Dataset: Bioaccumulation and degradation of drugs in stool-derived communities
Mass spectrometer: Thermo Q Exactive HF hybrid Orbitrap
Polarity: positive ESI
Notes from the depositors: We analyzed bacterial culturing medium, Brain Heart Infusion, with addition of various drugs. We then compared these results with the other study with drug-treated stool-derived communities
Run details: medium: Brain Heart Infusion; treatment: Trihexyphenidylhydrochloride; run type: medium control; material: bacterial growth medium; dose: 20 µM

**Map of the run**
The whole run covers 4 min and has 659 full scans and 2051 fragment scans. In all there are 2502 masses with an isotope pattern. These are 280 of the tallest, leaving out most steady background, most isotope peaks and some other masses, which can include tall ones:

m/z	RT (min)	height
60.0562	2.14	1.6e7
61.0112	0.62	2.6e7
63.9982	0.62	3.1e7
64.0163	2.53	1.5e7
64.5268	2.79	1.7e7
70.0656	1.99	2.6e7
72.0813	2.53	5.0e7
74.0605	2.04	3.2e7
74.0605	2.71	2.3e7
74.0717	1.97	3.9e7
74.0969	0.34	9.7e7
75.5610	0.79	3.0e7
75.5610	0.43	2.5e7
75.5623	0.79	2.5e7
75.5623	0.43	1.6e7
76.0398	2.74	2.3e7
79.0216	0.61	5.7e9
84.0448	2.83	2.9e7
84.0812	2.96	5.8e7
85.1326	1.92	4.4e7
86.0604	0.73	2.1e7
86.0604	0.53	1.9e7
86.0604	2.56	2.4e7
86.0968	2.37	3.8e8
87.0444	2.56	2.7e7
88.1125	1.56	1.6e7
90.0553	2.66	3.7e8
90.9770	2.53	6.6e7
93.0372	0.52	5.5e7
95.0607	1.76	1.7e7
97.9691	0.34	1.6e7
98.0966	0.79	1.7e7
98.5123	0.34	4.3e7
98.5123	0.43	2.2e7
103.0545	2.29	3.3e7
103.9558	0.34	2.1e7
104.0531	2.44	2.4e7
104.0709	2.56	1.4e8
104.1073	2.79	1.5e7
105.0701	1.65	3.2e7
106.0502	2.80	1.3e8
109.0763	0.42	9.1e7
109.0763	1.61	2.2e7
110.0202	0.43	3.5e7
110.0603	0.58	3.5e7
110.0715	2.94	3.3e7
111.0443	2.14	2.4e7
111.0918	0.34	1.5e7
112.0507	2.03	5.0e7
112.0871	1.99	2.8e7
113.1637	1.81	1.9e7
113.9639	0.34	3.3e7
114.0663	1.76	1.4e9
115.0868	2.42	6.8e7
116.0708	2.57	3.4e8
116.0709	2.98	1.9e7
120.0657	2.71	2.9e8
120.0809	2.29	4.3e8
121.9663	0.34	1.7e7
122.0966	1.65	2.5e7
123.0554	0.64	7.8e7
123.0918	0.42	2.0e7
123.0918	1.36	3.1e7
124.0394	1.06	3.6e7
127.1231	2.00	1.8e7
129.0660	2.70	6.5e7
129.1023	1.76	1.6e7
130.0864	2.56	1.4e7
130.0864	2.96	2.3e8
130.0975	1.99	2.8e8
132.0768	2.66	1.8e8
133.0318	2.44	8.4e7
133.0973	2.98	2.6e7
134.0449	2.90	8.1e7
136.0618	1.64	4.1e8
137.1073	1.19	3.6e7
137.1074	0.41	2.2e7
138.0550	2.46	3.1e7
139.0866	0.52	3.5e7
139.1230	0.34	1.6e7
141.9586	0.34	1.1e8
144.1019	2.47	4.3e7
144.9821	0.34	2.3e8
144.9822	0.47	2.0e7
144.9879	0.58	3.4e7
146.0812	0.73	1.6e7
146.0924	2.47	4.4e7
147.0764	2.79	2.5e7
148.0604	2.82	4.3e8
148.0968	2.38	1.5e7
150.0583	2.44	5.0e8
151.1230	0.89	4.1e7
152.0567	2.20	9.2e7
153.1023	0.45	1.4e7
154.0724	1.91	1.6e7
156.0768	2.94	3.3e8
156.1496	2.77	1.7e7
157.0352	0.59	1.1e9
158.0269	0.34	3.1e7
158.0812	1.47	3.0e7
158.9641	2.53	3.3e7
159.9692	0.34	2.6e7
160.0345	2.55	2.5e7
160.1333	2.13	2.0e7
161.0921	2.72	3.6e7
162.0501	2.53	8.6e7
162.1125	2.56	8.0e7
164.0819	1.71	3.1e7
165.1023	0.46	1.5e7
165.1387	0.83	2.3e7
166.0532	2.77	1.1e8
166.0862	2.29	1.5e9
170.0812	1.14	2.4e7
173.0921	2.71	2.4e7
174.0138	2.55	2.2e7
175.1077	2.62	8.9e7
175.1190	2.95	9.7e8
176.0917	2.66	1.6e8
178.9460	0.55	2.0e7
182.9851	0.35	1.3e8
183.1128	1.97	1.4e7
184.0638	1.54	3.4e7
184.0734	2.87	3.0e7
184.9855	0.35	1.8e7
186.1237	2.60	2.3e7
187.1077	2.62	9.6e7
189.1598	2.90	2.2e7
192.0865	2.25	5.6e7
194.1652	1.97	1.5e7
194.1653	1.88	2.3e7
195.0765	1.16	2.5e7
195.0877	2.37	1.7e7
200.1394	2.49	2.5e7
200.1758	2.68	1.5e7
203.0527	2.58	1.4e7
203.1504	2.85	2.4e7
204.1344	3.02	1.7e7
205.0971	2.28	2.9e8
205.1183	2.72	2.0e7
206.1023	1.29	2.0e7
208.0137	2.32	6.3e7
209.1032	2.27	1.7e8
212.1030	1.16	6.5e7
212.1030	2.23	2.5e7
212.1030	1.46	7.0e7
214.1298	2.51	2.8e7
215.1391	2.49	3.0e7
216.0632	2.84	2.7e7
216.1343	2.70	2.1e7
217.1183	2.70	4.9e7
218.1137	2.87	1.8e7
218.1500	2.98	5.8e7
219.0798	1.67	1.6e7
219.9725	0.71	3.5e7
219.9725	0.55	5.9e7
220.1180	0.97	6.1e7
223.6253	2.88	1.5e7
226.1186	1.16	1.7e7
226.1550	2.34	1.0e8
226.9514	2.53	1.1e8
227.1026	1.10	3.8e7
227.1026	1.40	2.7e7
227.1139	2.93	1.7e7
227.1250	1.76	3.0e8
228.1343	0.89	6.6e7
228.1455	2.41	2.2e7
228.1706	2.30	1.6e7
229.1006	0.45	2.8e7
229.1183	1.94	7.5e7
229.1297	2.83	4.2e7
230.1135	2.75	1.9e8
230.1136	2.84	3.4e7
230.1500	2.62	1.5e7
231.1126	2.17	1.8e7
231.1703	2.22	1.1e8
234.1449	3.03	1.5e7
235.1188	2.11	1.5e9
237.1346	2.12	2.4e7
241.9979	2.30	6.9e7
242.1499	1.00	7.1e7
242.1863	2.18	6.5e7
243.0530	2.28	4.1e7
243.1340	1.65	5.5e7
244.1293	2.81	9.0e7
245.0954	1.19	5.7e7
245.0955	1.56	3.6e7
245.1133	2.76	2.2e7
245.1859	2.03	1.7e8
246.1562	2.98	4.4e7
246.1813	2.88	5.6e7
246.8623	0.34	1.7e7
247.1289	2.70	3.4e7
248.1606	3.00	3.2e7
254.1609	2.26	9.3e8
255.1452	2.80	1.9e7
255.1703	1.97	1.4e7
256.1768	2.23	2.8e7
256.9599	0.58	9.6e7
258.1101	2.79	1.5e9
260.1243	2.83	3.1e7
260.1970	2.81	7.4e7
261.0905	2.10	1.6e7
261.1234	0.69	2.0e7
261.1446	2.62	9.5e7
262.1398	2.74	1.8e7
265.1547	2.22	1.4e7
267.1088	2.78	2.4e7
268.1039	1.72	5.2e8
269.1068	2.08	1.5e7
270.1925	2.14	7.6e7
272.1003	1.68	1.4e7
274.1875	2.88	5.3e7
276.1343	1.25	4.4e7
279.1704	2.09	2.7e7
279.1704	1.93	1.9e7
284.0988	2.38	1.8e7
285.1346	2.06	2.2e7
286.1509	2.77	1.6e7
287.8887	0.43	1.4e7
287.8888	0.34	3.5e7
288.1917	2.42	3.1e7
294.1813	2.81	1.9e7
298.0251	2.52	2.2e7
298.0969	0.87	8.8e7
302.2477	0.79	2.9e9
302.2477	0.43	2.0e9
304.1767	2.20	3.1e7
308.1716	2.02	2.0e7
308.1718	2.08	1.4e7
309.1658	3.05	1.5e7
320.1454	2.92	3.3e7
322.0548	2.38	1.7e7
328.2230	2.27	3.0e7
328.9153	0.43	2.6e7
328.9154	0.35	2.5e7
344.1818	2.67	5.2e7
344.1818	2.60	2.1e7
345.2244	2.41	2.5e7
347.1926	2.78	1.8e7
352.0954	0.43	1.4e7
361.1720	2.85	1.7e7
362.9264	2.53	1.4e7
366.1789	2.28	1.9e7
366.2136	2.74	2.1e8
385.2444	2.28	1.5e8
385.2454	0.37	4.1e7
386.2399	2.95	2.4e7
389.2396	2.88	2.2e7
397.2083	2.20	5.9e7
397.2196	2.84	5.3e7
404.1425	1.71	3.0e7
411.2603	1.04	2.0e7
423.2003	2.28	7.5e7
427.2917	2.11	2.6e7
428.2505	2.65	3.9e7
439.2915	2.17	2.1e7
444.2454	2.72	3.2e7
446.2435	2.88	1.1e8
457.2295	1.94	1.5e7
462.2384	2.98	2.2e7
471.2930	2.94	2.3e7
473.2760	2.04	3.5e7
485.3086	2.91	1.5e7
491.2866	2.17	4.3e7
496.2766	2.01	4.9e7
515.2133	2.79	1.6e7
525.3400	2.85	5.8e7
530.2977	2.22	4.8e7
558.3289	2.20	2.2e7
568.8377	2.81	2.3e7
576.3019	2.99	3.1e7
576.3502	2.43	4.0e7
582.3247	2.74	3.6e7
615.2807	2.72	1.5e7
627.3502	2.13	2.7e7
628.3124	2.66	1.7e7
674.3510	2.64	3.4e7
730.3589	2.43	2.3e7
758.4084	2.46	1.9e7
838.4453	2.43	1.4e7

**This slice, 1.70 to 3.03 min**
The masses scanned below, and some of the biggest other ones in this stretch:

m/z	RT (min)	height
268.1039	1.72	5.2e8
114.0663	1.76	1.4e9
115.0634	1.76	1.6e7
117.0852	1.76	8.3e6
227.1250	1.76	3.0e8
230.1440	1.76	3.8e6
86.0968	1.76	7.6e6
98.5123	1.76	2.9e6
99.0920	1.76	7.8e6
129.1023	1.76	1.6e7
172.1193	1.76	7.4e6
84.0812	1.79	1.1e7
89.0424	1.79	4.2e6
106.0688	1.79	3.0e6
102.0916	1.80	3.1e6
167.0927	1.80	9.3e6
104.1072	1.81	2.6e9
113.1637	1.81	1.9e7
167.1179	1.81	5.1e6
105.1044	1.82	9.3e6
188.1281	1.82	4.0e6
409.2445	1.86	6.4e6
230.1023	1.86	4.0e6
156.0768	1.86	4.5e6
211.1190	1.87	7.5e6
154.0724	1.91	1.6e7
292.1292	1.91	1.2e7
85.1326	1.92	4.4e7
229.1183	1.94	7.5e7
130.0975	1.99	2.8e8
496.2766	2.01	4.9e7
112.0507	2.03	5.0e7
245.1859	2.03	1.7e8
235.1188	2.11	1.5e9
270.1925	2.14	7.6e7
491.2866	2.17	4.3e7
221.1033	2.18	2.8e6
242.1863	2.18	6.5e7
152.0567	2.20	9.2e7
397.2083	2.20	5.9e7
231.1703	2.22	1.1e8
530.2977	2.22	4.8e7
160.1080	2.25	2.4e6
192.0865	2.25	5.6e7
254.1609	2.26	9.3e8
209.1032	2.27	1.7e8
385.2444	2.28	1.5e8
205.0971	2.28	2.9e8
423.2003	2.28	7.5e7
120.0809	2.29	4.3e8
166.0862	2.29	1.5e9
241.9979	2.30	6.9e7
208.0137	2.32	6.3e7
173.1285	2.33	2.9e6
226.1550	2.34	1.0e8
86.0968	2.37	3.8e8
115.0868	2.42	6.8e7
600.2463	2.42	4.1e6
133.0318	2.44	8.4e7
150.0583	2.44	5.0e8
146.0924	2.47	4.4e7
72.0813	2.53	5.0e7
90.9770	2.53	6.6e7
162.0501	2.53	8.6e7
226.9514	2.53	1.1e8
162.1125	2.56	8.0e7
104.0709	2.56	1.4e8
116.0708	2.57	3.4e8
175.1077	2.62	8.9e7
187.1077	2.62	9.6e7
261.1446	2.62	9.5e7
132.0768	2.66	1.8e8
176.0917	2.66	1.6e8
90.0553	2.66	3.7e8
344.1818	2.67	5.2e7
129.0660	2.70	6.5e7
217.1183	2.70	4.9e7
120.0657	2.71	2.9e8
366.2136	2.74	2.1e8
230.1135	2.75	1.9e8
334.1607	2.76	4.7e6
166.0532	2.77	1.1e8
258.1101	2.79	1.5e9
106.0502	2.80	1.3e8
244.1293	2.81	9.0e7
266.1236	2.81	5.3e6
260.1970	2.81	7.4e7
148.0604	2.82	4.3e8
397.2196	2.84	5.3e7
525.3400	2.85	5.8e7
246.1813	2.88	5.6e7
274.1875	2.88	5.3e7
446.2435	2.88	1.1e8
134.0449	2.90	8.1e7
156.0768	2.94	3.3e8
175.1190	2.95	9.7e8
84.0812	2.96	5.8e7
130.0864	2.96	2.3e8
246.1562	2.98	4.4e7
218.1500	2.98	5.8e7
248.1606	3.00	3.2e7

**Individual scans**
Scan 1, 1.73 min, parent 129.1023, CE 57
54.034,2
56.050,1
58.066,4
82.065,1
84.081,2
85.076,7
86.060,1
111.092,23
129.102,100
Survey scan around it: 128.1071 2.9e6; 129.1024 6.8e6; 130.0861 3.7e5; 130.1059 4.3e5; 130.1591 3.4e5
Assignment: C6H13N2O+; most likely C6H12N2O as [M+H]+. No structure assigned. Estimated probability 0.86.
Peaks: 54.034: C3H4N+ (loss of C3H9NO) | 56.050: C3H6N+ (loss of C3H7NO) | 58.066: C3H8N+ (loss of C3H5NO) | 84.081: C5H10N+ (loss of CH3NO) | 85.076: C4H9N2+ (loss of C2H4O) | 86.060: C4H8NO+ (loss of C2H5N) | 111.092: C6H11N2+ (loss of H2O) | 129.102: C6H13N2O+ precursor
Chance of each structure for C6H12N2O [M+H]+: 1-(1,4,5,6-tetrahydropyrimidin-2-yl)ethanol, CC(O)C1=NCCCN1 (0.11) | none of these (0.89)

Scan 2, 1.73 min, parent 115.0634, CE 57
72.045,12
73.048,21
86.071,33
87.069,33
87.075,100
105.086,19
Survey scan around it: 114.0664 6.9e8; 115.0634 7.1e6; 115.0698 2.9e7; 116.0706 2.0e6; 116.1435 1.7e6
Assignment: Mass differences fit CO to 87.069. Fragments with one fitting formula: 72.045 C3H6NO+. The spectrum may be mixed.

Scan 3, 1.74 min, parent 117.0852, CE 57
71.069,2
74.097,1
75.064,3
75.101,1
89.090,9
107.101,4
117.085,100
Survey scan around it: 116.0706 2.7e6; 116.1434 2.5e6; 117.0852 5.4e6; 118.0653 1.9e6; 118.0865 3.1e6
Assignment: Mass differences fit CO to 89.090.

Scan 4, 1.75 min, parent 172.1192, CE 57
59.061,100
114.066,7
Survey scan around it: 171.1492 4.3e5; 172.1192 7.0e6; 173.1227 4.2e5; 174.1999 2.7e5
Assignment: Ion formula C6H14N5O+; adduct and structure open. Estimated probability 0.98.
Peaks: 59.061: C2H7N2+ | 114.066: C4H8N3O+ (loss of C2H6N2)

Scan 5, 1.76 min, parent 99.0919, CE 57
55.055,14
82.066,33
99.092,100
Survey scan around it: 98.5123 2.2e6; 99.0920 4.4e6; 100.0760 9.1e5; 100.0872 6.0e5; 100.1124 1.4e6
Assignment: Ion formula C5H11N2+; adduct and structure open. Estimated probability 1.00. Class: Organonitrogen compounds.
Peaks: 55.055: C4H7+ (loss of CH4N2) | 82.066: C5H8N+ (loss of NH3) | 99.092: C5H11N2+ precursor
Chance of each structure for C5H10N2 [M+H]+: 5-aminopentanenitrile, N#CCCCCN (0.44) | none of these (0.56)

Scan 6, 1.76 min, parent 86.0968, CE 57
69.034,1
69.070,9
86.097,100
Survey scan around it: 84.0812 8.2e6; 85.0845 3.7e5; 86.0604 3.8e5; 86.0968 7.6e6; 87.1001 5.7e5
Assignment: Ion formula C5H12N+; adduct and structure open. Estimated probability 0.97.
Peaks: 69.070: C5H9+ (loss of NH3) | 86.097: C5H12N+ precursor

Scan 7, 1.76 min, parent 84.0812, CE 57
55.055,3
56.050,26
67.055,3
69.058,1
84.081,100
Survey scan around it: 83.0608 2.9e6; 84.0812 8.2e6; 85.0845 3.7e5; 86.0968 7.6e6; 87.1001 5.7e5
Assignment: Ion formula C5H10N+; adduct and structure open. Estimated probability 1.00.
Peaks: 55.055: C4H7+ (loss of CH3N) | 56.050: C3H6N+ (loss of C2H4) | 67.055: C5H7+ (loss of NH3) | 84.081: C5H10N+ precursor
Chance of each structure: Prolinol, OCC1CCCN1 as [M+H-H2O]+ (0.14) | piperidin-3-ol, OC1CCCNC1 as [M+H-H2O]+ (0.10) | Tetrahydropyridine, C1=CNCCC1 as [M+H]+ (0.05) | none of these (0.71)

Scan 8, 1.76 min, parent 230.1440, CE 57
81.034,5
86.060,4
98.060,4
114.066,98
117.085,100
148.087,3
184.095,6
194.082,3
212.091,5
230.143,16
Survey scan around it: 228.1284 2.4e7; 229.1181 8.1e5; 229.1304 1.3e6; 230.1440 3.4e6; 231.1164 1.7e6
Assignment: No annotation.

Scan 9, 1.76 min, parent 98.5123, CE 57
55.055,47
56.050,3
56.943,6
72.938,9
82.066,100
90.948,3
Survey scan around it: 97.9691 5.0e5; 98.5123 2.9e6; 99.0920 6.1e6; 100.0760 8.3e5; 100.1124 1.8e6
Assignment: No annotation.

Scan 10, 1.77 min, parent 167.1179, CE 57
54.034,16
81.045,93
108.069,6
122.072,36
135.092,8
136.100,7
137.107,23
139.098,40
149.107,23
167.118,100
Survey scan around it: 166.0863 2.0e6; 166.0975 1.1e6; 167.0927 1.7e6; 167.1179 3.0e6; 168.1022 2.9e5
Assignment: Ion formula C9H15N2O+; adduct and structure open. Estimated probability 0.96.
Peaks: 54.034: C3H4N+ | 81.045: C4H5N2+ (loss of C5H10O) | 135.092: C8H11N2+ (loss of CH4O) | 137.107: C8H13N2+ (loss of CH2O) | 149.107: C9H13N2+ (loss of H2O) | 167.118: C9H15N2O+ precursor

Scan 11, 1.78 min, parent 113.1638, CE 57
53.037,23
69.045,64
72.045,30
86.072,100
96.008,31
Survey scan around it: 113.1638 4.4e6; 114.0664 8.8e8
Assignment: Unknown.

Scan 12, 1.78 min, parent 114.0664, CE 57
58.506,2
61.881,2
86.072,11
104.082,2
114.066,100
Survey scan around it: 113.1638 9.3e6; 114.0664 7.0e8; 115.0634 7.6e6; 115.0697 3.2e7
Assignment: Ion formula C4H8N3O+; adduct and structure open. Possibly formed in the source. Estimated probability 1.00.
Peaks: 86.072: C3H8N3+ (loss of CO) | 114.066: C4H8N3O+ precursor

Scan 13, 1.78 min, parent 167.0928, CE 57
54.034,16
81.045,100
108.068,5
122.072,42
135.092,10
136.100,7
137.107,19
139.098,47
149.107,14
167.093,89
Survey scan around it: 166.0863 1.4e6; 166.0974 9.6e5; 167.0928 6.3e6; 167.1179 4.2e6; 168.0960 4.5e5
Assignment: Ion formula C7H11N4O+; adduct and structure open. Estimated probability 1.00.
Peaks: 54.034: C3H4N+ | 81.045: C4H5N2+ (loss of C3H6N2O) | 122.072: C6H8N3+ (loss of CH3NO) | 139.098: C6H11N4+ (loss of CO) | 167.093: C7H11N4O+ precursor

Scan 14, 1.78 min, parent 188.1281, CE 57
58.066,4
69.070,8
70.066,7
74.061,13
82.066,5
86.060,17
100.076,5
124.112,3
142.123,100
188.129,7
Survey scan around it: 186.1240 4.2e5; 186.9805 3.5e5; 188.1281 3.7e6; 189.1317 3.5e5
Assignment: Likely 4-methyl-2-(2-oxopropylamino)pentanoic acid, CC(=O)CNC(CC(C)C)C(=O)O or a close isomer (C9H17NO3, [M+H]+). Estimated probability 0.75. Class: Carboxylic acids and derivatives.
Peaks: 69.070: C5H9+ | 70.066: C4H8N+ | 74.061: C3H8NO+ | 82.066: C5H8N+ | 86.060: C4H8NO+ | 100.076: C5H10NO+ (loss of C4H8O2) | 142.123: C8H16NO+ (loss of CH2O2) | 188.129: C9H18NO3+ precursor

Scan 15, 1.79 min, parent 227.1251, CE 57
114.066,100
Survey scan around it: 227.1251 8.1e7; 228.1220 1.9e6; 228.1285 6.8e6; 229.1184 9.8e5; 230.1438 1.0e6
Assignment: Ion formula C8H15N6O2+; adduct and structure open. A better scan would help confirm this. Estimated probability 0.97.
Peaks: 114.066: C4H8N3O+

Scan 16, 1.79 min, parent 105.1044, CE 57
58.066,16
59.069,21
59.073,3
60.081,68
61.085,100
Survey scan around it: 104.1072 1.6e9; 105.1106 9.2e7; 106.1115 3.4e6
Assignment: Fragments with one fitting formula: 60.081 C3H10N+, 58.066 C3H8N+. The spectrum may be mixed.

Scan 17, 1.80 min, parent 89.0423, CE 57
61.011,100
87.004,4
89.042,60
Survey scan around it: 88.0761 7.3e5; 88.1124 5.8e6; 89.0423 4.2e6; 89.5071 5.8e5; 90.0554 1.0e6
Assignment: C4H9S+; most likely C4H8S as [M+H]+. No structure assigned. Estimated probability 0.75.
Peaks: 61.011: C2H5S+ (loss of C2H4) | 89.042: C4H9S+ precursor
Chance of each structure for C4H8S [M+H]+: Tetrahydrothiophene, C1CCSC1 (0.40) | CS12CC1C2 (0.04) | but-2-ene-2-thiol, CC=C(C)S (0.03) | 1-(methylthio)prop-1-ene, CC=CSC (0.03) | none of these (0.50)

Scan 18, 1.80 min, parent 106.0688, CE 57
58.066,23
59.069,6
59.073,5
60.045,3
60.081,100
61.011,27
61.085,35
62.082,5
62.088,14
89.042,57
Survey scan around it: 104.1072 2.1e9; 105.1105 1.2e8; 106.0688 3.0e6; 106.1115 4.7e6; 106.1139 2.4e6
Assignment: Tentatively 3-(Methylthio)propylamine, CSCCCN (C4H11NS, [M+H]+). Estimated probability 0.50. The spectrum may be mixed.
Peaks: 58.066: C3H8N+ (loss of CH4S) | 60.081: C3H10N+ (loss of CH2S) | 61.011: C2H5S+ (loss of C2H7N) | 89.042: C4H9S+ (loss of NH3)
Chance of each structure for C4H11NS [M+H]+: 3-(Methylthio)propylamine, CSCCCN (0.50) | none of these (0.50)

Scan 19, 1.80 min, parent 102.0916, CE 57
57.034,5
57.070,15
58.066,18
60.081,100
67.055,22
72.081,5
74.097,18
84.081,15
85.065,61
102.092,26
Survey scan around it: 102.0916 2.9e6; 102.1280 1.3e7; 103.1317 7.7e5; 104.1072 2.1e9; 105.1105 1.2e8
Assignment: Ion formula C5H12NO+; adduct and structure open. Estimated probability 1.00.
Peaks: 57.034: C3H5O+ (loss of C2H7N) | 57.070: C4H9+ (loss of CH3NO) | 58.066: C3H8N+ (loss of C2H4O) | 60.081: C3H10N+ (loss of C2H2O) | 67.055: C5H7+ (loss of H2O + NH3) | 72.081: C4H10N+ (loss of CH2O) | 74.097: C4H12N+ (loss of CO) | 84.081: C5H10N+ (loss of H2O) | 85.065: C5H9O+ (loss of NH3) | 102.092: C5H12NO+ precursor

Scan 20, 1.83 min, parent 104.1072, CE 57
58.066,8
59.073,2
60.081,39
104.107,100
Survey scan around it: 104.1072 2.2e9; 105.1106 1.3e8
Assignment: C5H14NO, seen as [M]+; assigned to Choline, C[N+](C)(C)CCO. Estimated probability 0.93. Class: Organonitrogen compounds.
Peaks: 58.066: C3H8N+ dimethyliminium | 60.081: C3H10N+ protonated trimethylamine | 104.107: C5H14NO+ precursor
Chance of each structure for C5H14NO [M]+: Choline, C[N+](C)(C)CCO (0.93) | none of these (0.07)

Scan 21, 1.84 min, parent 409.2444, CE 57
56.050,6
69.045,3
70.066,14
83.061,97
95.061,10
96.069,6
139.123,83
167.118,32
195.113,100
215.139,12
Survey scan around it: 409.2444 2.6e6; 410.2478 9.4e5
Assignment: C20H33N4O5+; most likely C20H32N4O5 as [M+H]+. No structure assigned. Estimated probability 0.93.
Peaks: 56.050: C3H6N+ | 70.066: C4H8N+ | 83.061: C4H7N2+ | 95.061: C5H7N2+ | 139.123: C8H15N2+ | 167.118: C9H15N2O+ | 195.113: C10H15N2O2+ | 215.139: C10H19N2O3+
Chance of each structure for C20H32N4O5 [M+H]+: CC(C)C(NC(=O)C1CCCN1C(=O)C1CCCN1C(=O)C1CCCN1)C(=O)O (in silico) (0.07) | CC(C)C(NC(=O)C1CCCN1C(=O)C1CCCN1)C(=O)N1CCCC1C(=O)O (in silico) (0.05) | none of these (0.88)

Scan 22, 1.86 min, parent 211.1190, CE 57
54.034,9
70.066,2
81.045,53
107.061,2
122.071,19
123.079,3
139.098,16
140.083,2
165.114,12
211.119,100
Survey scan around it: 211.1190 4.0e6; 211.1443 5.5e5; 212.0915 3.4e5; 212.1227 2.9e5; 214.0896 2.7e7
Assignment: C9H15N4O2+; most likely C9H14N4O2 as [M+H]+. No structure assigned. Estimated probability 0.98. Class: Diazines.
Peaks: 54.034: C3H4N+ | 81.045: C4H5N2+ | 122.071: C6H8N3+ (loss of C3H7NO2) | 139.098: C6H11N4+ (loss of C3H4O2) | 165.114: C8H13N4+ (loss of CH2O2) | 211.119: C9H15N4O2+ precursor
Chance of each structure for C9H14N4O2 [M+H]+: Cc1ncc(CNC(=O)C(C)O)c(N)n1 (in silico) (0.19) | none of these (0.81)

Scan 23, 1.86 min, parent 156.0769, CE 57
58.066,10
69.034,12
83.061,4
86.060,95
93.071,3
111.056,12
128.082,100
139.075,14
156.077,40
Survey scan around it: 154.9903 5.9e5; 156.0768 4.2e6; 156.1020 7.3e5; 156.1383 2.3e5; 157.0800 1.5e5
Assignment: Ion formula C6H10N3O2+; adduct and structure open. Estimated probability 1.00.
Peaks: 58.066: C3H8N+ (loss of C3H2N2O2) | 69.034: C4H5O+ (loss of C2H5N3O) | 86.060: C4H8NO+ (loss of C2H2N2O) | 111.056: C5H7N2O+ (loss of CH3NO) | 128.082: C5H10N3O+ (loss of CO) | 139.075: C6H9N3O+• | 156.077: C6H10N3O2+ precursor

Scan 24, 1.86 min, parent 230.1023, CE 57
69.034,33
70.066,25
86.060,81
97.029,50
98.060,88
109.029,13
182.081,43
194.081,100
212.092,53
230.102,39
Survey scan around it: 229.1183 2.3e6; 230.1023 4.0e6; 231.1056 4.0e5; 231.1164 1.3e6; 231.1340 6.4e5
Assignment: Ion formula C10H16NO5+; adduct and structure open. Estimated probability 1.00.
Peaks: 69.034: C4H5O+ | 70.066: C4H8N+ | 86.060: C4H8NO+ | 97.029: C5H5O2+ | 98.060: C5H8NO+ | 109.029: C6H5O2+ | 182.081: C9H12NO3+ (loss of CH4O2) | 194.081: C10H12NO3+ (loss of 2 H2O) | 212.092: C10H14NO4+ (loss of H2O) | 230.102: C10H16NO5+ precursor
Chance of each structure for C10H17NO6 [M+H-H2O]+: 1-[(2,3,4,5-tetrahydroxyoxan-2-yl)methyl]pyrrolidin-2-one, O=C1CCCN1CC1(O)OCC(O)C(O)C1O (0.21) | O=C1CCCN1CC1(O)OC(CO)C(O)C1O (in silico) (0.08) | none of these (0.71)

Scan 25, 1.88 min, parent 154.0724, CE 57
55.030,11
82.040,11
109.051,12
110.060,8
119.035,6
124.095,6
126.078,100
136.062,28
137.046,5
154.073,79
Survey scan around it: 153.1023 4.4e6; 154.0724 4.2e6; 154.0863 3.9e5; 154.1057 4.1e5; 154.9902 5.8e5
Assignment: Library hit: n1cnc(N)c(NC=O)c1N; C5H7N5O; [M+H]+. Compound class: Organoheterocyclic compounds / Diazines.
Peaks: 55.030: C2H3N2+ (loss of C3H5N3O) | 82.040: C3H4N3+ (loss of C2H4N2O) | 109.051: C4H5N4+ (loss of CH3NO) | 119.035: C5H3N4+ (loss of H2O + NH3) | 136.062: C5H6N5+ (loss of H2O) | 137.046: C5H5N4O+ (loss of NH3) | 154.073: C5H8N5O+ precursor

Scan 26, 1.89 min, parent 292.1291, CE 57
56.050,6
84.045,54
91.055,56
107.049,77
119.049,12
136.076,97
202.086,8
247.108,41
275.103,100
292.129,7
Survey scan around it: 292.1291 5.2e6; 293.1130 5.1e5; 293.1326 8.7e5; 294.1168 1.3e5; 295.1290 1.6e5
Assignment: Ion formula C14H18N3O4+; adduct and structure open. Estimated probability 1.00. Class: Carboxylic acids and derivatives.
Peaks: 56.050: C3H6N+ | 84.045: C4H6NO+ | 91.055: C7H7+ | 107.049: C7H7O+ | 119.049: C8H7O+ | 136.076: C8H10NO+ | 202.086: C12H12NO2+ (loss of C2H6N2O2) | 247.108: C13H15N2O3+ (loss of CH3NO) | 275.103: C14H15N2O4+ (loss of NH3) | 292.129: C14H18N3O4+ precursor
Chance of each structure for C14H17N3O4 [M+H]+: NC(=O)CCC1NC(=O)C(Cc2ccc(O)cc2)NC1=O (in silico) (0.12) | none of these (0.88)

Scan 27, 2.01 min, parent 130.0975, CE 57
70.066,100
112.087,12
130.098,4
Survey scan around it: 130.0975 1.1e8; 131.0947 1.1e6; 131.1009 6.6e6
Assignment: C5H12N3O+; most likely C5H11N3O as [M+H]+. No structure assigned. Estimated probability 0.88.
Peaks: 70.066: C4H8N+ (loss of CH4N2O) | 112.087: C5H10N3+ (loss of H2O) | 130.098: C5H12N3O+ precursor
Chance of each structure for C5H11N3O [M+H]+: 4-guanidinobutanal, N=C(N)NCCCC=O (0.30) | 2-hydroxypyrrolidine-1-carboximidamide, N=C(N)N1CCCC1O (0.15) | none of these (0.55)

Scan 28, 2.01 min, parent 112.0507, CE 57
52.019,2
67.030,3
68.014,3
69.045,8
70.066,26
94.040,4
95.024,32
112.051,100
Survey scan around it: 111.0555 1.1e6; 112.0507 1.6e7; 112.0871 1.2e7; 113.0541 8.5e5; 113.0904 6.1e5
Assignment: Ion formula C4H6N3O+; adduct and structure open. Estimated probability 1.00. Class: Diazines. Possibly formed in the source.
Peaks: 52.019: C3H2N+ (loss of CH4N2O) | 67.030: C3H3N2+ (loss of CH3NO) | 68.014: C3H2NO+ (loss of CH4N2) | 69.045: C3H5N2+ (loss of HNCO) | 94.040: C4H4N3+ (loss of H2O) | 95.024: C4H3N2O+ (loss of NH3) | 112.051: C4H6N3O+ precursor

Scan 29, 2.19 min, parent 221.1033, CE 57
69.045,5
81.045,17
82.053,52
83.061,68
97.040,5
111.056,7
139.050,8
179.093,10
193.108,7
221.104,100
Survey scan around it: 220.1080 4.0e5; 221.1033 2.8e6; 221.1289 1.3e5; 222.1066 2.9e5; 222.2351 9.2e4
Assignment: C10H13N4O2+; most likely C10H12N4O2 as [M+H]+. No structure assigned. Estimated probability 0.84.
Peaks: 69.045: C3H5N2+ | 81.045: C4H5N2+ | 83.061: C4H7N2+ | 97.040: C4H5N2O+ | 111.056: C5H7N2O+ | 139.050: C6H7N2O2+ (loss of C4H6N2) | 179.093: C8H11N4O+ (loss of C2H2O) | 193.108: C9H13N4O+ (loss of CO) | 221.104: C10H13N4O2+ precursor

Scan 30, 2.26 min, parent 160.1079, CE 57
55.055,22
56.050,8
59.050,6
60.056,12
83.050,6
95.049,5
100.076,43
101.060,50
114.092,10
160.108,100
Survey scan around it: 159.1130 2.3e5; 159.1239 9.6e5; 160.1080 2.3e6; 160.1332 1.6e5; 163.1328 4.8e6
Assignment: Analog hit: 4-guanidinobutanoic acid | NC(N)=NCCCC(=O)O | [M+H]+ | delta +14.0157 | +CH2. Likely C6H13N3O2, observed as [M+H]+. The formula is firmer than the structure.
Peaks: 55.055: C4H7+ | 56.050: C3H6N+ | 59.050: C3H7O+ | 83.050: C5H7O+ (loss of CH7N3O) | 100.076: C5H10NO+ (loss of CH4N2O) | 101.060: C5H9O2+ (loss of CH5N3) | 160.108: C6H14N3O2+ precursor

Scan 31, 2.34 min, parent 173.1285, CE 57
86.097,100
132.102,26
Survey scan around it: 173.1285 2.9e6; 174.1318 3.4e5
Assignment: Ion formula C8H17N2O2+; adduct and structure open. Estimated probability 0.98. Class: Carboxylic acids and derivatives. Possibly formed in the source.
Peaks: 86.097: C5H12N+ (loss of C3H5NO2) | 132.102: C6H14NO2+ (loss of C2H3N)

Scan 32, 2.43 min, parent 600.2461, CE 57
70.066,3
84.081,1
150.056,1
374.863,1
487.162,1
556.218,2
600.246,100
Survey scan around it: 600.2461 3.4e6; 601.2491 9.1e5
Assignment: C24H43KN5O8S+; most likely C24H43N5O8S as [M+K]+. No structure assigned. This ion alone may not settle the call. Estimated probability 0.88.
Peaks: 70.066: C4H8N+ | 84.081: C5H10N+ | 150.056: C8H8NO2+ | 600.246: C24H43KN5O8S+ precursor

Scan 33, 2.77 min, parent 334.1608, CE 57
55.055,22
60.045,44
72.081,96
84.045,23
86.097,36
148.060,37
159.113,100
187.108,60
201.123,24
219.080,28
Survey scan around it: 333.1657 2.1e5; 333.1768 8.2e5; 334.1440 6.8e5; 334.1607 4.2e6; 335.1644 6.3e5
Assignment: C13H24N3O7+; most likely C13H23N3O7 as [M+H]+. No structure assigned. Estimated probability 0.99.
Peaks: 55.055: C4H7+ | 60.045: C2H6NO+ | 72.081: C4H10N+ | 84.045: C4H6NO+ | 86.097: C5H12N+ | 148.060: C5H10NO4+ | 159.113: C7H15N2O2+ | 187.108: C8H15N2O3+ | 201.123: C9H17N2O3+
Chance of each structure for C13H23N3O7 [M+H]+: Val-Ser-Glu, CC(C)C(N)C(=O)NC(CO)C(=O)NC(CCC(=O)O)C(=O)O (0.44) | none of these (0.56)

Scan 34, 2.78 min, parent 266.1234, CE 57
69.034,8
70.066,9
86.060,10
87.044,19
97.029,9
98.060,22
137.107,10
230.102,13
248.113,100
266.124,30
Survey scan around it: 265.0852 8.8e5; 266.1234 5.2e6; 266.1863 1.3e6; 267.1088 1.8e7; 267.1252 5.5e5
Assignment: Ion formula C10H20NO7+; adduct and structure open. Estimated probability 1.00.
Peaks: 69.034: C4H5O+ | 70.066: C4H8N+ | 86.060: C4H8NO+ | 87.044: C4H7O2+ | 97.029: C5H5O2+ | 98.060: C5H8NO+ | 230.102: C10H16NO5+ (loss of 2 H2O) | 248.113: C10H18NO6+ (loss of H2O) | 266.124: C10H20NO7+ precursor

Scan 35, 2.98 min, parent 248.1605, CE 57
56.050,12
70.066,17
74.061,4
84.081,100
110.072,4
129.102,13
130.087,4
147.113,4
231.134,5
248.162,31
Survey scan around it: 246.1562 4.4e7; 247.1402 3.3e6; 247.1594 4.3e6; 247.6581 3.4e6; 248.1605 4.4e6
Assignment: Likely Thr-Lys, CC(O)C(N)C(=O)NC(CCCCN)C(=O)O or a close isomer (C10H21N3O4, [M+H]+). Estimated probability 0.71.
Peaks: 56.050: C3H6N+ | 70.066: C4H8N+ | 74.061: C3H8NO+ | 84.081: C5H10N+ | 110.072: C5H8N3+ | 129.102: C6H13N2O+ | 130.087: C6H12NO2+ | 231.134: C10H19N2O4+ (loss of NH3) | 248.162: C10H22N3O4+ precursor

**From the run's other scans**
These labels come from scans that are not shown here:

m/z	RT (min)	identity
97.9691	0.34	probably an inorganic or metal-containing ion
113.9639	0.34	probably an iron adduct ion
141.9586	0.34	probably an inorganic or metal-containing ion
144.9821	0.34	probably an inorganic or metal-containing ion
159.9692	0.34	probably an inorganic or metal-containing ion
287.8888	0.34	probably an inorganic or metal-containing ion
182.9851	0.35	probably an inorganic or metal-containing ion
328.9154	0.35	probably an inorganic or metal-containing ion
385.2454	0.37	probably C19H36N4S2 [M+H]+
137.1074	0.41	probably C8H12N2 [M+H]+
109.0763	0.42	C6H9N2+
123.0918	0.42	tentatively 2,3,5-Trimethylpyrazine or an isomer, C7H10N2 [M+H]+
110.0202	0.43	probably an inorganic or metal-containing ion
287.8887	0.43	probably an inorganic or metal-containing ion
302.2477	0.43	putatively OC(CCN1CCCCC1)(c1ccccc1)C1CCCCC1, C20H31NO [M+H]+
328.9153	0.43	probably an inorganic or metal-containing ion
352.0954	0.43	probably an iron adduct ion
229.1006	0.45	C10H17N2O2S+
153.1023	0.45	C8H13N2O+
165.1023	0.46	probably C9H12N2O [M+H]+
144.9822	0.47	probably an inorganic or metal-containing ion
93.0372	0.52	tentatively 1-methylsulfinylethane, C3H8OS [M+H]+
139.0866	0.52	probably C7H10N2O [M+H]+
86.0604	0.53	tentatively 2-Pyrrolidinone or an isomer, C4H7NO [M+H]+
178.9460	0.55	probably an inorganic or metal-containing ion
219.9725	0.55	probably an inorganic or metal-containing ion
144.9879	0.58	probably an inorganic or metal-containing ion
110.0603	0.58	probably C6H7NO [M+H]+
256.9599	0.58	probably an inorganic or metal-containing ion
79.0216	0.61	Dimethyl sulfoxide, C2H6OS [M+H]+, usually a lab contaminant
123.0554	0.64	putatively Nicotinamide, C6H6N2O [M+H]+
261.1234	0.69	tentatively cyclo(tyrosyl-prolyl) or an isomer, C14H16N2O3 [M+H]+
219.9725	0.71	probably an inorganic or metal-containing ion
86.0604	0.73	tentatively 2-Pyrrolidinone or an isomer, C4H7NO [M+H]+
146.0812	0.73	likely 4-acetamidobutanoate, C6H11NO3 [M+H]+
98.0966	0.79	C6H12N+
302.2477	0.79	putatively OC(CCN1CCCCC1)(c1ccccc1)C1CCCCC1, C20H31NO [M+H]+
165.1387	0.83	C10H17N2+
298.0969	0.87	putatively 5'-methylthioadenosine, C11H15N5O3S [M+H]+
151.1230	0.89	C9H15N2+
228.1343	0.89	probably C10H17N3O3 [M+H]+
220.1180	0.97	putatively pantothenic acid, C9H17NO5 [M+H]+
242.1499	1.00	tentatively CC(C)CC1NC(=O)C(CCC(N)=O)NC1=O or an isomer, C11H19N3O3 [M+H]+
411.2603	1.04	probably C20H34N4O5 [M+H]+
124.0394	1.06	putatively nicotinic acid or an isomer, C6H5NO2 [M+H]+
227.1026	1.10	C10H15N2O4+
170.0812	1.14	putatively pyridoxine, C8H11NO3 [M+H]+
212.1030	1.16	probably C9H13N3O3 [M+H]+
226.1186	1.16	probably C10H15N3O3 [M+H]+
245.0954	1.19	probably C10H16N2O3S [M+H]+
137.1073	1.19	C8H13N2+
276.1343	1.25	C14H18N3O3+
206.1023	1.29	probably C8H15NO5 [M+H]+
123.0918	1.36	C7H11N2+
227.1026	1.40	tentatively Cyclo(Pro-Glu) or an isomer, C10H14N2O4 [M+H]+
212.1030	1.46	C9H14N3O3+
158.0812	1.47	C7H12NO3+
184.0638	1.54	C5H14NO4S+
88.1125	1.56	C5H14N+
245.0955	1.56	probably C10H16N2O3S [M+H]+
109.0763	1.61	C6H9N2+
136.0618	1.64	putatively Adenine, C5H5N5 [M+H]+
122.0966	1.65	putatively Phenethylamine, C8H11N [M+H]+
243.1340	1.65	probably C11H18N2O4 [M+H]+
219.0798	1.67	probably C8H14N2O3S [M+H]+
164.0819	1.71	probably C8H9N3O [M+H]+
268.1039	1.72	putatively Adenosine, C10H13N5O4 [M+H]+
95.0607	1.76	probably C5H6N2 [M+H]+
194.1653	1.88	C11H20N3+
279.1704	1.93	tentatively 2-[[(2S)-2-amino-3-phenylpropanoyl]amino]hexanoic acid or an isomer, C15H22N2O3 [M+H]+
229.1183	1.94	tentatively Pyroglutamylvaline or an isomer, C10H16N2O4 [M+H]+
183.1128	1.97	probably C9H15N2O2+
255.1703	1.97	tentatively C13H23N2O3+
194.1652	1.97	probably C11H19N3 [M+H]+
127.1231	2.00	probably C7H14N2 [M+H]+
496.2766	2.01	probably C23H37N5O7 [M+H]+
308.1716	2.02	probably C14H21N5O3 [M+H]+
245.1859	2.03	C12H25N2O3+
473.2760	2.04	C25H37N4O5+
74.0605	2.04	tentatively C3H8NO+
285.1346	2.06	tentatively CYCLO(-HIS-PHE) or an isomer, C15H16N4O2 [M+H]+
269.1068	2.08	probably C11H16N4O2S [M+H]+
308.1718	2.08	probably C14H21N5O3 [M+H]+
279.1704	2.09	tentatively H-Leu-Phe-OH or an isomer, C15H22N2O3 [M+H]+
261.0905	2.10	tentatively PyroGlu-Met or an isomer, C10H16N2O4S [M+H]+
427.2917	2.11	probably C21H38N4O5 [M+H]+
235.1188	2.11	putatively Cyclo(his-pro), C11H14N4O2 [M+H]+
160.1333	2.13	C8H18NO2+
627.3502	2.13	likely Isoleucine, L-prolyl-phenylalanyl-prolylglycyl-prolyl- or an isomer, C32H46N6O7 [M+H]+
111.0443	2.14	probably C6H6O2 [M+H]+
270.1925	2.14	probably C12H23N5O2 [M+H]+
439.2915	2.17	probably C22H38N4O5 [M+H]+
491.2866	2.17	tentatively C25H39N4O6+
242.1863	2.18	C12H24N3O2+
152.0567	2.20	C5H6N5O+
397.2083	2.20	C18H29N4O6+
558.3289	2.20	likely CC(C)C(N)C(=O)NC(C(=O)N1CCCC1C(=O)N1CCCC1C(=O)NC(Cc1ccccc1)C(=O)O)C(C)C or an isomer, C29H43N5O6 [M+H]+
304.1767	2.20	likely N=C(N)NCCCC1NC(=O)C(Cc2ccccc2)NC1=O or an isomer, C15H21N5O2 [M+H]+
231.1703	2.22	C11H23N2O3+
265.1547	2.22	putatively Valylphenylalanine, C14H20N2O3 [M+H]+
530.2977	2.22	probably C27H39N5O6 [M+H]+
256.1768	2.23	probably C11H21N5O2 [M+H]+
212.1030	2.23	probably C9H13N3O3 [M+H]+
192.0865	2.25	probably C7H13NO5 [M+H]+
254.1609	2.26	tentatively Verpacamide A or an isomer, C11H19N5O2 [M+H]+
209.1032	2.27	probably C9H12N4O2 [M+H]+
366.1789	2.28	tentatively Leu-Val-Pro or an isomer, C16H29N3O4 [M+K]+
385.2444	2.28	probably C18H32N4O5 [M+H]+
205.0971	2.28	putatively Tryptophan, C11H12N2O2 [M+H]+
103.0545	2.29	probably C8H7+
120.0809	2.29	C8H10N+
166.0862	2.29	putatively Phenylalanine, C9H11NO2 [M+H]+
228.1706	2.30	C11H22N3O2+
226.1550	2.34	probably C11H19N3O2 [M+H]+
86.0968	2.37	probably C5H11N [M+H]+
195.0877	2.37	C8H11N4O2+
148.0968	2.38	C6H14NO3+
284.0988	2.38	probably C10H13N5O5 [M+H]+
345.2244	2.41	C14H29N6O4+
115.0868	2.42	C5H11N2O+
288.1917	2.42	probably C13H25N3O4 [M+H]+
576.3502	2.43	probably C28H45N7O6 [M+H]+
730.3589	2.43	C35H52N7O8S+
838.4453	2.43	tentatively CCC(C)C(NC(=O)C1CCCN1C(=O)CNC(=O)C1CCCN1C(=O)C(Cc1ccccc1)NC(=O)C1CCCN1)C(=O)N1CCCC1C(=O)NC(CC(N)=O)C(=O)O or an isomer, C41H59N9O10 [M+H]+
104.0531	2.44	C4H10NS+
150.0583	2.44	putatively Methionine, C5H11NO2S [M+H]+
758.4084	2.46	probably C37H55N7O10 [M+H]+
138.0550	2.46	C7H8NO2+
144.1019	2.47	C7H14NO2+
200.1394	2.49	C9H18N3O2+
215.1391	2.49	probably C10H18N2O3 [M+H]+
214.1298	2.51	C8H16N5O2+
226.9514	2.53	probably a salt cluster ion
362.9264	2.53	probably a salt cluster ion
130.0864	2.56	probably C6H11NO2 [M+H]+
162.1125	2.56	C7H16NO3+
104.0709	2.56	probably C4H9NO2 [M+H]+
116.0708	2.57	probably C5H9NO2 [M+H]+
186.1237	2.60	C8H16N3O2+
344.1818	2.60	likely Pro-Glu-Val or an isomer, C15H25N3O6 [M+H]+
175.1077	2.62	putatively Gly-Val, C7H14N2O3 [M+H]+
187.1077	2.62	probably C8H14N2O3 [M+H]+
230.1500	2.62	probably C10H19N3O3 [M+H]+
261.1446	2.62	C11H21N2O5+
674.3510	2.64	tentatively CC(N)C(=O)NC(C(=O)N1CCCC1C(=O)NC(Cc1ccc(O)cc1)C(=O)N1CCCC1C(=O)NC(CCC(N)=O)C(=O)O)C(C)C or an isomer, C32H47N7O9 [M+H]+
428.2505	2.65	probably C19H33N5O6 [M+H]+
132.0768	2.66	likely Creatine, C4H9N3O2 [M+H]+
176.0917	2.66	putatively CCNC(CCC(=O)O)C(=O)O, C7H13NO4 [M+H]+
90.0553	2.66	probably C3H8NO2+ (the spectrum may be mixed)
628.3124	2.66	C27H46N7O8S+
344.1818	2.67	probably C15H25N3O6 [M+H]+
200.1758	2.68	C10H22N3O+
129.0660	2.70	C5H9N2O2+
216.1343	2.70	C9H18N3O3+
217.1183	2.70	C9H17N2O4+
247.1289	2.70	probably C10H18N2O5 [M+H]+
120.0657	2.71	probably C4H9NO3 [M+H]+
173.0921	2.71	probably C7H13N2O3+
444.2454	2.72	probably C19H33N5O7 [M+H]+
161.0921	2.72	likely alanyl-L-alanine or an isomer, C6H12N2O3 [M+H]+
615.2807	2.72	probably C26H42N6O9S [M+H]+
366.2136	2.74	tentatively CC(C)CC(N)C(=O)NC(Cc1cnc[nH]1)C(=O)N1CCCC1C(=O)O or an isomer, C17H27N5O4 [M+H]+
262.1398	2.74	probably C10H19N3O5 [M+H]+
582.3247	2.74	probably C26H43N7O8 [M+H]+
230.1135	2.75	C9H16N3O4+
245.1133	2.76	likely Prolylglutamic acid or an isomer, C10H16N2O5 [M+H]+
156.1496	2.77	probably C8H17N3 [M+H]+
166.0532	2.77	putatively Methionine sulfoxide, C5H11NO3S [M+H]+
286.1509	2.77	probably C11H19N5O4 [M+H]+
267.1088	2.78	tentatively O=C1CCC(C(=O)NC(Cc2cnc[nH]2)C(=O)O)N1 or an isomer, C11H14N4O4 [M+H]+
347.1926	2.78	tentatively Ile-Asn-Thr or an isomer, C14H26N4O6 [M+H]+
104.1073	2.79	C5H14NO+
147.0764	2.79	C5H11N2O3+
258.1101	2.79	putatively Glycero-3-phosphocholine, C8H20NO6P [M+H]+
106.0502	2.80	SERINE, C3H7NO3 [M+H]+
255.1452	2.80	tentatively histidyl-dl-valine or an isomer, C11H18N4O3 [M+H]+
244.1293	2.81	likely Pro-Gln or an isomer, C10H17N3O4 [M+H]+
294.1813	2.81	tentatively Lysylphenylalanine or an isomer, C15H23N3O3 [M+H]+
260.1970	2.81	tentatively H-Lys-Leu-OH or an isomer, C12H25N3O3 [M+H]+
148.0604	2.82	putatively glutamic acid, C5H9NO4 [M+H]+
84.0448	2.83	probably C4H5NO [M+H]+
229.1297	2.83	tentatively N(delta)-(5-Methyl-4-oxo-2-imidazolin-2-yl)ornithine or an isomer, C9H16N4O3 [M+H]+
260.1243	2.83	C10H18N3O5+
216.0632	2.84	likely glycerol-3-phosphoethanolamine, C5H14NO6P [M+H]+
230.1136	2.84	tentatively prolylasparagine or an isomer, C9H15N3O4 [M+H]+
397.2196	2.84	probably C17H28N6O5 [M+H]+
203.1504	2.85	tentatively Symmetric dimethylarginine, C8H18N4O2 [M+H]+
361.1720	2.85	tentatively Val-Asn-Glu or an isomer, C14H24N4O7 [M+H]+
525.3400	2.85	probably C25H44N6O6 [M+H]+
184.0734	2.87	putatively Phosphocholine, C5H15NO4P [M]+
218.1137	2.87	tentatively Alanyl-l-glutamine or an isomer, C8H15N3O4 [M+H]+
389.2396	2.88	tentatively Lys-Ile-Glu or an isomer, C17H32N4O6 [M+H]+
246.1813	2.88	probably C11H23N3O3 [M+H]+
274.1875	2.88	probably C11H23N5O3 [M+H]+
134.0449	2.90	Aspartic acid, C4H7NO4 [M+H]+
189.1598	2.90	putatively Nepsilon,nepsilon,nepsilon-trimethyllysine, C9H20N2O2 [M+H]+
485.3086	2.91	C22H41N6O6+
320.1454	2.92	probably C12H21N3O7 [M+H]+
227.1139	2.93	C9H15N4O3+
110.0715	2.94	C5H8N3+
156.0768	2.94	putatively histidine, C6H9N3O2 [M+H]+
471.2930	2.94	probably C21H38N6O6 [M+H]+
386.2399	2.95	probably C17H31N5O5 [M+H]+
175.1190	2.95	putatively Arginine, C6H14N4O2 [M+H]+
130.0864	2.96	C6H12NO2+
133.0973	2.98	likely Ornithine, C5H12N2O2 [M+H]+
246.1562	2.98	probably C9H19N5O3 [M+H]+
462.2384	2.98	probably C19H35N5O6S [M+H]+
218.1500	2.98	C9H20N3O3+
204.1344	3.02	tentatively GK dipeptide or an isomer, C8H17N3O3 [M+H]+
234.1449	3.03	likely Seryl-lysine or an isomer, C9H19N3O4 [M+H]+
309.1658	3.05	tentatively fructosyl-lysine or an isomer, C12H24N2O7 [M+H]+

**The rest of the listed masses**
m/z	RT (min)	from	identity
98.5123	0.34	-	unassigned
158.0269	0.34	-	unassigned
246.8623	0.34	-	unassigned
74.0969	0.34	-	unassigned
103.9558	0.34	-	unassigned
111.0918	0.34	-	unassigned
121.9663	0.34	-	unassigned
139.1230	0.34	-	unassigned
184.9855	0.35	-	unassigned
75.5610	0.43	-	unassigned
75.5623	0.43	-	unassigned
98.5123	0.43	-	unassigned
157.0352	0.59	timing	probably [2M+H]+ of the molecule that gives 79.0216 (Dimethyl sulfoxide), usually a lab contaminant
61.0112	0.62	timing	probably [M+H-H2O]+ of the molecule that gives 79.0216 (Dimethyl sulfoxide), usually a lab contaminant
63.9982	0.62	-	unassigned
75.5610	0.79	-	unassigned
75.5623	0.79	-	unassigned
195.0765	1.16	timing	probably [M+H-NH3]+ of the molecule that gives 212.1030 (C9H13N3O3)
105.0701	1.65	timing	probably [M+H-NH3]+ of the molecule that gives 122.0966 (putatively Phenethylamine)
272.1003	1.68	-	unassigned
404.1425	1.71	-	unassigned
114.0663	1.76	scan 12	C4H8N3O+
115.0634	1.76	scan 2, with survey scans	probably an isotope peak of 114.0663
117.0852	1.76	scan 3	unassigned
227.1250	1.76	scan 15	probably C8H15N6O2+
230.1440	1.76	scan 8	unassigned
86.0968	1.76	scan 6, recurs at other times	C5H12N+ (perhaps background, or a peak's tail)
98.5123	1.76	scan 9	unassigned
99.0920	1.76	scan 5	C5H11N2+
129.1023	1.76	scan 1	probably C6H12N2O [M+H]+
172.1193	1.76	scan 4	C6H14N5O+
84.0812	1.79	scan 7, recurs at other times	C5H10N+ (perhaps background, or a peak's tail)
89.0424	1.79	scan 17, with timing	probably [M+H-NH3]+ of the molecule that gives 106.0688 (tentatively 3-(Methylthio)propylamine)
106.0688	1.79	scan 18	tentatively 3-(Methylthio)propylamine, C4H11NS [M+H]+ (the spectrum may be mixed)
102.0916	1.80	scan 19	C5H12NO+
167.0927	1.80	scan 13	C7H11N4O+
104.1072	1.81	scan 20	Choline, C5H14NO [M]+
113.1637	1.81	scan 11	unassigned
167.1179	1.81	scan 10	C9H15N2O+
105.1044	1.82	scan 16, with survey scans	probably an isotope peak of 104.1072
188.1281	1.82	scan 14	likely 4-methyl-2-(2-oxopropylamino)pentanoic acid or an isomer, C9H17NO3 [M+H]+
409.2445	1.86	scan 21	probably C20H32N4O5 [M+H]+
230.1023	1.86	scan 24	C10H16NO5+
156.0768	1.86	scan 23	C6H10N3O2+
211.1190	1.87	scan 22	probably C9H14N4O2 [M+H]+
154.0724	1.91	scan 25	putatively Nc1ncnc(N)c1NC=O, C5H7N5O [M+H]+
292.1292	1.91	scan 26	C14H18N3O4+
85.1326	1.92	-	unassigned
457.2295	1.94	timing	probably [2M+H]+ of the molecule that gives 229.1183 (tentatively Pyroglutamylvaline or an isomer)
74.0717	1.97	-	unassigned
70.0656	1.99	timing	probably an in-source fragment of the molecule that gives 130.0975 (C5H11N3O)
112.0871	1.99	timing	probably [M+H-H2O]+ of the molecule that gives 130.0975 (C5H11N3O)
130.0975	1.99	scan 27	probably C5H11N3O [M+H]+
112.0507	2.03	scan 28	C4H6N3O+
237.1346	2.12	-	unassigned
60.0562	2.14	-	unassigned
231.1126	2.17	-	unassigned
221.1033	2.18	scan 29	probably C10H12N4O2 [M+H]+
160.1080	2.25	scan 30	probably C6H13N3O2 [M+H]+
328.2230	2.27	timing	probably [M+H]+ of the molecule that gives 366.1789 (tentatively Leu-Val-Pro or an isomer)
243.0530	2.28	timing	probably [M+K]+ of the molecule that gives 205.0971 (putatively Tryptophan)
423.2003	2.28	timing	probably [M+K]+ of the molecule that gives 385.2444 (C18H32N4O5)
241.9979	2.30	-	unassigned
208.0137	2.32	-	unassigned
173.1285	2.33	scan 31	C8H17N2O2+
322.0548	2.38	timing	probably [M+K]+ of the molecule that gives 284.0988 (C10H13N5O5)
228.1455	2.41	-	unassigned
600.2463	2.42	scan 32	probably C24H43N5O8S [M+K]+
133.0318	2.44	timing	probably [M+H-NH3]+ of the molecule that gives 150.0583 (putatively Methionine)
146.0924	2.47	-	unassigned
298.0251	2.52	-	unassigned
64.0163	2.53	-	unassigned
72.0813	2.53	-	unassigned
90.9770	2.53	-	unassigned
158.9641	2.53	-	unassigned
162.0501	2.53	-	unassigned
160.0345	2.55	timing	probably [M+2Na-H]+ of the molecule that gives 116.0708 (C5H9NO2)
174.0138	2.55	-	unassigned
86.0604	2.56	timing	probably [M+H-H2O]+ of the molecule that gives 104.0709 (C4H9NO2)
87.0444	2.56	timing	probably [M+H-NH3]+ of the molecule that gives 104.0709 (C4H9NO2)
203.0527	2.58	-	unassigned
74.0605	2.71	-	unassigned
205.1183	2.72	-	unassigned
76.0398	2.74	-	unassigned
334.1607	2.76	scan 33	probably C13H23N3O7 [M+H]+
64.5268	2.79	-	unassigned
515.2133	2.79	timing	probably [2M+H]+ of the molecule that gives 258.1101 (putatively Glycero-3-phosphocholine)
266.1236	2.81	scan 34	C10H20NO7+
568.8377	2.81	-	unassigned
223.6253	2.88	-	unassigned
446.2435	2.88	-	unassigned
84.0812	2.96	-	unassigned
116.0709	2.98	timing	probably [M+H-NH3]+ of the molecule that gives 133.0973 (likely Ornithine)
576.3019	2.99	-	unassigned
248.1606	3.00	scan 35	likely Thr-Lys or an isomer, C10H21N3O4 [M+H]+

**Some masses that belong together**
- At 0.61 min, 3 masses probably come from one molecule, Dimethyl sulfoxide (C2H6OS), usually a lab contaminant: 79.0216 [M+H]+, 61.0112 [M+H-H2O]+ and 157.0352 [2M+H]+.
- At 1.16 min, 2 masses probably come from one molecule, C9H13N3O3: 212.1030 [M+H]+ and 195.0765 [M+H-NH3]+.
- At 1.65 min, 2 masses probably come from one molecule, putatively Phenethylamine (C8H11N): 122.0966 [M+H]+ and 105.0701 [M+H-NH3]+.
- At 1.79 min, 2 masses probably come from one molecule, tentatively 3-(Methylthio)propylamine (C4H11NS): 106.0688 [M+H]+ and 89.0424 [M+H-NH3]+.
- At 1.94 min, 2 masses probably come from one molecule, tentatively Pyroglutamylvaline or an isomer (C10H16N2O4): 229.1183 [M+H]+ and 457.2295 [2M+H]+.
- At 1.99 min, 3 masses probably come from one molecule, C5H11N3O: 130.0975 [M+H]+, 112.0871 [M+H-H2O]+ and 70.0656 fragment.
- At 2.28 min, 2 masses probably come from one molecule, tentatively Leu-Val-Pro or an isomer (C16H29N3O4): 366.1789 [M+K]+ and 328.2230 [M+H]+.
- At 2.28 min, 2 masses probably come from one molecule, C18H32N4O5: 385.2444 [M+H]+ and 423.2003 [M+K]+.
- At 2.28 min, 2 masses probably come from one molecule, putatively Tryptophan (C11H12N2O2): 205.0971 [M+H]+ and 243.0530 [M+K]+.
- At 2.38 min, 2 masses probably come from one molecule, C10H13N5O5: 284.0988 [M+H]+ and 322.0548 [M+K]+.
- At 2.44 min, 2 masses probably come from one molecule, putatively Methionine (C5H11NO2S): 150.0583 [M+H]+ and 133.0318 [M+H-NH3]+.
- At 2.56 min, 3 masses probably come from one molecule, C4H9NO2: 104.0709 [M+H]+, 86.0604 [M+H-H2O]+ and 87.0444 [M+H-NH3]+.
- At 2.57 min, 2 masses probably come from one molecule, C5H9NO2: 116.0708 [M+H]+ and 160.0345 [M+2Na-H]+.
- At 2.79 min, 2 masses probably come from one molecule, putatively Glycero-3-phosphocholine (C8H20NO6P): 258.1101 [M+H]+ and 515.2133 [2M+H]+.
- At 2.98 min, 2 masses probably come from one molecule, likely Ornithine (C5H12N2O2): 133.0973 [M+H]+ and 116.0709 [M+H-NH3]+.